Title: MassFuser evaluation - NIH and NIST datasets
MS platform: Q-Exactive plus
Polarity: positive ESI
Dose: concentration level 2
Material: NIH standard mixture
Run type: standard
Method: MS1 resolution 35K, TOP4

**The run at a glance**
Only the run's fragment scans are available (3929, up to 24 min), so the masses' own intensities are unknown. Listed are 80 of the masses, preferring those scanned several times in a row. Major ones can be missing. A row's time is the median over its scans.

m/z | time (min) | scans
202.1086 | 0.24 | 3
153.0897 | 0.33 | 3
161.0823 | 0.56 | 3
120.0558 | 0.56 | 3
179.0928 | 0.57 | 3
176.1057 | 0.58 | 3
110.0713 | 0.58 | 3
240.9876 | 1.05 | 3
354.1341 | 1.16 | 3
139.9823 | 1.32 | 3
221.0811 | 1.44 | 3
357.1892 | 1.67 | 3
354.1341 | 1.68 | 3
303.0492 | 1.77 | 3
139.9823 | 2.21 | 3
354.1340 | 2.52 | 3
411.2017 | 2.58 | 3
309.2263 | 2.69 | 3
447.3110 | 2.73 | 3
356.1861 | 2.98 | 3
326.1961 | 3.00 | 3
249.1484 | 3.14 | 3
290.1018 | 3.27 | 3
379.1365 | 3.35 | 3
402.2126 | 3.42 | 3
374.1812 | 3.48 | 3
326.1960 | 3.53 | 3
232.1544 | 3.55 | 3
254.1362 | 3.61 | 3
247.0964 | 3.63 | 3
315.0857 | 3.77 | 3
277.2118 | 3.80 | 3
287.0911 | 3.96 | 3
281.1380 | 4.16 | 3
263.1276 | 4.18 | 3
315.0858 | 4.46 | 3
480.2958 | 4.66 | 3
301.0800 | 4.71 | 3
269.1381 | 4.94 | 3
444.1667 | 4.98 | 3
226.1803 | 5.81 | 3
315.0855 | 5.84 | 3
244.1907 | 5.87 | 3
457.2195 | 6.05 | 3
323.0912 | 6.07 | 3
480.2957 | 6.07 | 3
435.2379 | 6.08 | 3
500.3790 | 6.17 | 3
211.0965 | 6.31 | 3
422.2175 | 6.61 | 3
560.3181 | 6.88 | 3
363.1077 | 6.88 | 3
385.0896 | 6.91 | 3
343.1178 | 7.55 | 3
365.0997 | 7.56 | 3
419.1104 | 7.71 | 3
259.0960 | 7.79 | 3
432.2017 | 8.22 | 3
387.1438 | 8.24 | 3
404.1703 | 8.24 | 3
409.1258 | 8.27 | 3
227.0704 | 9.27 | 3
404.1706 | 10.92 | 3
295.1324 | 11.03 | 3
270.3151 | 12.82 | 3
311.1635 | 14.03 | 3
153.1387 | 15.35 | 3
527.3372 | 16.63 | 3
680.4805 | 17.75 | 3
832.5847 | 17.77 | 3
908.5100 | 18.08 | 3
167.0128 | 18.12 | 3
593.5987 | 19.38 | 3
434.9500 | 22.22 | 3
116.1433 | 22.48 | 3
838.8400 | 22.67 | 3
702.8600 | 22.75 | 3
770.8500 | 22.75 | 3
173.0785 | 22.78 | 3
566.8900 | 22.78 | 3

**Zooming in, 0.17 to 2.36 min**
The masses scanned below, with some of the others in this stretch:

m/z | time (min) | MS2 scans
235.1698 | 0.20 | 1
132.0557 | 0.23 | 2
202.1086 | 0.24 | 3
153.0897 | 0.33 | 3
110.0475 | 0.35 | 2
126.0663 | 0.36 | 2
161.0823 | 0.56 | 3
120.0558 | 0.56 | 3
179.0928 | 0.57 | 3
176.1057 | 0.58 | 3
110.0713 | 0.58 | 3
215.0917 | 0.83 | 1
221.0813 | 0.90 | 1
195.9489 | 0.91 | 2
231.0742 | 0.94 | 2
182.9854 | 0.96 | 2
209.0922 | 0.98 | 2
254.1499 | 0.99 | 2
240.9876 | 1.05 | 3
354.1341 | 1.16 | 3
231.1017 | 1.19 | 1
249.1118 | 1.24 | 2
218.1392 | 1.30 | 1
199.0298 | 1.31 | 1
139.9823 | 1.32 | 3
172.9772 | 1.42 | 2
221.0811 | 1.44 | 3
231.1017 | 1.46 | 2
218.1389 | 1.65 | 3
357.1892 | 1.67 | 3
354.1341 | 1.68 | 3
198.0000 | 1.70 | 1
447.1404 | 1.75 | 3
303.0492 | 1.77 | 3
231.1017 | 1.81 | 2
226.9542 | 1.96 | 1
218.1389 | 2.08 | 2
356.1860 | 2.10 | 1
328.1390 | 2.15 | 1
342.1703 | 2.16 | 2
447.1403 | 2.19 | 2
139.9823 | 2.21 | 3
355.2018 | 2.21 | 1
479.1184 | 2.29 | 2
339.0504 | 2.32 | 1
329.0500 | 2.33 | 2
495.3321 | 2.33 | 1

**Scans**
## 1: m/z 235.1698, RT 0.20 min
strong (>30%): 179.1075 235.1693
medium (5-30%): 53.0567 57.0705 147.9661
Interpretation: Ion C15H23O2+, likely [M+H]+ of C15H22O2; structure open. Estimated probability 0.83.
Assigned peaks:
- 235.1693: C15H23O2+ (precursor)
- 179.1075: C11H15O2+
- 57.0705: C4H9+
Chance of each structure for C15H22O2 [M+H]+:
- 3,5-Ditert-butyl-4-hydroxybenzaldehyde, CC(C)(C)c1cc(C=O)cc(C(C)(C)C)c1O (0.27)
- 3,5-Di-tert-butylsalicylaldehyde, CC(C)(C)c1cc(C=O)c(O)c(C(C)(C)C)c1 (0.04)
- other (0.69)

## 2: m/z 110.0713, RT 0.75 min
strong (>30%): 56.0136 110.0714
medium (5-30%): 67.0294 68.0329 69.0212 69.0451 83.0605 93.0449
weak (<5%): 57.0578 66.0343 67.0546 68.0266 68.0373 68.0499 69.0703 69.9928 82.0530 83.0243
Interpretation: Ion C5H8N3+, likely [M+H]+ of C5H7N3; structure open.

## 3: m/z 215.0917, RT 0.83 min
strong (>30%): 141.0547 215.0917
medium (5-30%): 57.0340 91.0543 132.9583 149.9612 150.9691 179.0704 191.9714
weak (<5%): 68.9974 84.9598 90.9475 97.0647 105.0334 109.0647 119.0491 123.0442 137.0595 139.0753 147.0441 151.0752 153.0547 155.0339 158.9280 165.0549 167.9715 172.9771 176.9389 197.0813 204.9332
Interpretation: [M+H]+ of C10H14O5; a weak lead is annularin C, CCC(O)c1oc(=O)cc(OC)c1CO or something close to it. Estimated probability 0.50.
Assigned peaks:
- 215.0917: C10H15O5+ (precursor)
- 197.0813: C10H13O4+
- 179.0704: C10H11O3+
- 155.0339: C7H7O4+
- 153.0547: C8H9O3+
- 151.0752: C9H11O2+
- 147.0441: C9H7O2+
- 141.0547: C7H9O3+
- 137.0595: C8H9O2+
- 123.0442: C7H7O2+
- 105.0334: C7H5O+
- 97.0647: C6H9O+
- 91.0543: C7H7+
- 68.9974: C3HO2+
- 57.0340: C3H5O+
Chance of each structure for C10H14O5 [M+H]+:
- annularin C, CCC(O)c1oc(=O)cc(OC)c1CO (0.39)
- COc1cc(=O)oc(C)c1C(O)C(C)O (in silico) (0.03)
- other (0.58)

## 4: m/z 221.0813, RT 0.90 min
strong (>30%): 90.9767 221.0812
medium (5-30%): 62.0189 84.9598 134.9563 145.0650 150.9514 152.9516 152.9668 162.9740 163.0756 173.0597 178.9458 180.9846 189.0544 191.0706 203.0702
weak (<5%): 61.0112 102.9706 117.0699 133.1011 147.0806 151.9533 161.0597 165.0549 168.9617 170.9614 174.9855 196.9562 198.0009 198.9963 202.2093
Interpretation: Ion formula C12H13O4+; adduct and structure open.

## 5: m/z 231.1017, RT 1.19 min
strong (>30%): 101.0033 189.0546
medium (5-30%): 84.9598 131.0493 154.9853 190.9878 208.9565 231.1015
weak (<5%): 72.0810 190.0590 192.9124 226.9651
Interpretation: Tentative composition C14H15O3+. Another ion of the same compound would help confirm this. Estimated probability 0.81.
Assigned peaks:
- 231.1015: C14H15O3+ (precursor)
- 189.0546: C11H9O3+
- 131.0493: C9H7O+

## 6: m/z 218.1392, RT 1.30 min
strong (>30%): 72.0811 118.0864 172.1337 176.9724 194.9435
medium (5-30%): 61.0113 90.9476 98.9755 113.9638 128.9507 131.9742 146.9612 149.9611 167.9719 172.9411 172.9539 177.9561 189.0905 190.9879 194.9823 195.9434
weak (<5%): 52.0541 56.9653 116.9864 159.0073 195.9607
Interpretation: Precursor loses CH2O2 to 172.1337, C6H10O4 to 72.0811. Low-mass fragments fit 172.1337 C9H18NO2+, 118.0864 C5H12NO2+, 72.0811 C4H10N+. No formula scored well. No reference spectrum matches.

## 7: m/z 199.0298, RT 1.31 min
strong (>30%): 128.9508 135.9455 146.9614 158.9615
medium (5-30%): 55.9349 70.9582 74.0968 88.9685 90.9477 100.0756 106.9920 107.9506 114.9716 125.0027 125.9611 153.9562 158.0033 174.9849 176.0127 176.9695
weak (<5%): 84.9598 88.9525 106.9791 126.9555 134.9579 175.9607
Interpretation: Likely inorganic or metal-containing ion. Estimated probability 0.80.

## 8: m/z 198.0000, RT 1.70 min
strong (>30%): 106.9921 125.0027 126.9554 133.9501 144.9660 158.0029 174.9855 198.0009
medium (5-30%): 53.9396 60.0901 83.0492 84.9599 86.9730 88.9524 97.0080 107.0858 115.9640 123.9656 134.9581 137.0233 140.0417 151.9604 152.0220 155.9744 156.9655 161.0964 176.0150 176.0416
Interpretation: Likely inorganic or metal-containing ion. Estimated probability 0.80.

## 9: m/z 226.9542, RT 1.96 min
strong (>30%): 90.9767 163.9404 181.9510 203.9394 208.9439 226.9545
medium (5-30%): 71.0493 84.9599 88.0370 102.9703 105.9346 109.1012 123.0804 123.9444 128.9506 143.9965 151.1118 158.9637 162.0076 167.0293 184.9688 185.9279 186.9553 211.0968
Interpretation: Likely salt cluster ion. Estimated probability 0.80.

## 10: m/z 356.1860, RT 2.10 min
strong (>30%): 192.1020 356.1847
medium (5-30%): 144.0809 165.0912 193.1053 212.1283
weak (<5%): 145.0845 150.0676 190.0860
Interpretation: Level 3: C21H25NO4 | [M+H]+ | Tetrahydropalmatine or isomer | COc1cc2c(cc1OC)C1Cc3ccc(OC)c(OC)c3CN1CC2. Compound class: Alkaloids and derivatives / Protoberberine alkaloids and derivatives.
Assigned peaks:
- 356.1847: C21H26NO4+ (precursor)
- 192.1020: C11H14NO2+
- 190.0860: C11H12NO2+
- 165.0912: C10H13O2+

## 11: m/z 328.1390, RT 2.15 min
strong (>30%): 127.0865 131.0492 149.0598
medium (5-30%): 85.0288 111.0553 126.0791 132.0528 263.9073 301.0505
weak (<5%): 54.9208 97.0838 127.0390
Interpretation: [M+NH4]+ of C15H18O7; a weak lead is 1-O-trans-cinnamoyl-beta-D-glucopyranose, O=C(C=Cc1ccccc1)OC1OC(CO)C(O)C(O)C1O or something close to it. Another ion of the same compound would help confirm this. Estimated probability 0.54.
Assigned peaks:
- 149.0598: C9H9O2+
- 131.0492: C9H7O+
- 127.0390: C6H7O3+
- 85.0288: C4H5O2+

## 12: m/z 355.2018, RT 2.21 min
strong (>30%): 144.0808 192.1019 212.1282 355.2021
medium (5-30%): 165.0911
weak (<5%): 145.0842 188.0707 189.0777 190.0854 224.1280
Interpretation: Level 3: C21H26N2O3 | [M+H]+ | Yohimbine or isomer | COC(=O)C1C(O)CCC2CN3CCc4c([nH]c5ccccc45)C3CC21. (Yohimbine alkaloids).
Assigned peaks:
- 355.2021: C21H27N2O3+ (precursor)
- 224.1280: C12H18NO3+
- 212.1282: C11H18NO3+
- 144.0808: C10H10N+

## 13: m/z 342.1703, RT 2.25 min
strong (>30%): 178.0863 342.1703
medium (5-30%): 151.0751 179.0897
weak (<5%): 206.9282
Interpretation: Ion formula C20H24NO4+; adduct and structure open. Estimated probability 1.00. Class: Protoberberine alkaloids and derivatives.
Assigned peaks:
- 342.1703: C20H24NO4+ (precursor)
- 178.0863: C10H12NO2+
- 151.0751: C9H11O2+

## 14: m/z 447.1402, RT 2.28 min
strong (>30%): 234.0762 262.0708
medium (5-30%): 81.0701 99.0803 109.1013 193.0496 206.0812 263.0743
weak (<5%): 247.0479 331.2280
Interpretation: Level 3: C21H22N2O9 | [M+H]+ | Trichodermamide C or isomer | COc1ccc2cc(N(C)C(=O)C3=NOC4C(O)C=CC(O)C4(O)C3)c(=O)oc2c1OC. Belongs to Coumarins and derivatives.
Assigned peaks:
- 262.0708: C13H12NO5+
- 234.0762: C12H12NO4+
- 206.0812: C11H12NO3+
- 193.0496: C10H9O4+

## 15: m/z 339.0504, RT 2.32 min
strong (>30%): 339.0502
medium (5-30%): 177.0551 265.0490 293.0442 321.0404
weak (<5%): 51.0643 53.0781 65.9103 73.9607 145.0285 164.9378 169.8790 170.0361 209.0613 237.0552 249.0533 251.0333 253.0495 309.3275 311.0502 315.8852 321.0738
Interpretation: Ion C18H11O7+, likely [M+H]+ of C18H10O7; structure open. Estimated probability 0.87.
Assigned peaks:
- 339.0502: C18H11O7+ (precursor)
- 293.0442: C17H9O5+
- 265.0490: C16H9O4+
- 253.0495: C15H9O4+
- 237.0552: C15H9O3+
- 145.0285: C9H5O2+

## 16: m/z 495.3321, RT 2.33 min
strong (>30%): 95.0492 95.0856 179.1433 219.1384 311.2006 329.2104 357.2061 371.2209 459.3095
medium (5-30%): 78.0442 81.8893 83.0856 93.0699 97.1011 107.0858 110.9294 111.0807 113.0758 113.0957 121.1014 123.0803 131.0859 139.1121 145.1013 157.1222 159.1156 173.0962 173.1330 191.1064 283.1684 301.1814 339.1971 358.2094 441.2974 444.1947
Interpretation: C28H46O7, [M+H]+: CC(CC(O)C(C)(O)C1CCC2(O)C3=C(CCC12C)C1(C)CC(O)C(O)CC1C(=O)C3)C(C)(C)O or an isomer (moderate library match).
Assigned peaks:
- 459.3095: C28H43O5+
- 219.1384: C14H19O2+
- 191.1064: C12H15O2+
- 179.1433: C12H19O+
- 173.1330: C13H17+
- 173.0962: C12H13O+
- 157.1222: C9H17O2+
- 145.1013: C11H13+
- 139.1121: C9H15O+
- 131.0859: C10H11+
- 123.0803: C8H11O+
- 121.1014: C9H13+
- 113.0957: C7H13O+
- 111.0807: C7H11O+
- 107.0858: C8H11+
- 95.0856: C7H11+
- 95.0492: C6H7O+
- 93.0699: C7H9+
- 83.0856: C6H11+

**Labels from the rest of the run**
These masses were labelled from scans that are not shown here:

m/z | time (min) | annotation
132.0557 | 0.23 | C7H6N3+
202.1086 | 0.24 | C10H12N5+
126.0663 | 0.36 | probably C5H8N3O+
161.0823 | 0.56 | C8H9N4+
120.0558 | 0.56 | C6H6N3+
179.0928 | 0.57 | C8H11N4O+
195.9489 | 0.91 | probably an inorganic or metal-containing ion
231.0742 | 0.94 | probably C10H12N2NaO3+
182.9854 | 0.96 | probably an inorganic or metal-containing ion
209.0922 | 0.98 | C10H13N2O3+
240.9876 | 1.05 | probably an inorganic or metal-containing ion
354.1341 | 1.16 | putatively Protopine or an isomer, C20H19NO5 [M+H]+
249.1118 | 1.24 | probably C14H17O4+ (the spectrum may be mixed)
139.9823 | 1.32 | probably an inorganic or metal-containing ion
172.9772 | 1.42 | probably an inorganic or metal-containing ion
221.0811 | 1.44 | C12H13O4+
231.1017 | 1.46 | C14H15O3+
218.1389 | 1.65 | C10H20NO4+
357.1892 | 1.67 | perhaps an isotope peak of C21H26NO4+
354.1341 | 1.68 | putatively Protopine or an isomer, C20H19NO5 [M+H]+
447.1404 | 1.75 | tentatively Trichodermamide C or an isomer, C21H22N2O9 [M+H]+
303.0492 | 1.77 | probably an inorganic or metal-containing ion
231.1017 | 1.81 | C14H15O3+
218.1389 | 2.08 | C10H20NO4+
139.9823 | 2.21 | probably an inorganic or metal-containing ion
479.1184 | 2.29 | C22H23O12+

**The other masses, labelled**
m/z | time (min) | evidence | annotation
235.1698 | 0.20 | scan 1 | probably C15H22O2 [M+H]+
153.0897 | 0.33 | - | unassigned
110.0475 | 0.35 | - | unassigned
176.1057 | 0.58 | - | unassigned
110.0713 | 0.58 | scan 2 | probably C5H7N3 [M+H]+
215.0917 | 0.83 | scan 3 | tentatively annularin C or an isomer, C10H14O5 [M+H]+
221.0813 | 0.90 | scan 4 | probably C12H13O4+
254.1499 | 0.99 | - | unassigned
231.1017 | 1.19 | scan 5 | tentatively C14H15O3+
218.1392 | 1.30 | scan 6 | unassigned
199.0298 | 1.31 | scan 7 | probably an inorganic or metal-containing ion
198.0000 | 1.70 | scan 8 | probably an inorganic or metal-containing ion
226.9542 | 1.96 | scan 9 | probably a salt cluster ion
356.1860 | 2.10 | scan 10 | tentatively Tetrahydropalmatine or an isomer, C21H25NO4 [M+H]+
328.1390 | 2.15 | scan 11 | tentatively 1-O-trans-cinnamoyl-beta-D-glucopyranose or an isomer, C15H18O7 [M+NH4]+
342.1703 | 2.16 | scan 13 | C20H24NO4+
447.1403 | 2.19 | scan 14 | tentatively Trichodermamide C or an isomer, C21H22N2O9 [M+H]+
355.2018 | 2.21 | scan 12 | tentatively Yohimbine or an isomer, C21H26N2O3 [M+H]+
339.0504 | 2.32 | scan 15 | probably C18H10O7 [M+H]+
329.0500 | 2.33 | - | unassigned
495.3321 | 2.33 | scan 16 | tentatively CC(CC(O)C(C)(O)C1CCC2(O)C3=C(CCC12C)C1(C)CC(O)C(O)CC1C(=O)C3)C(C)(C)O or an isomer, C28H46O7 [M+H]+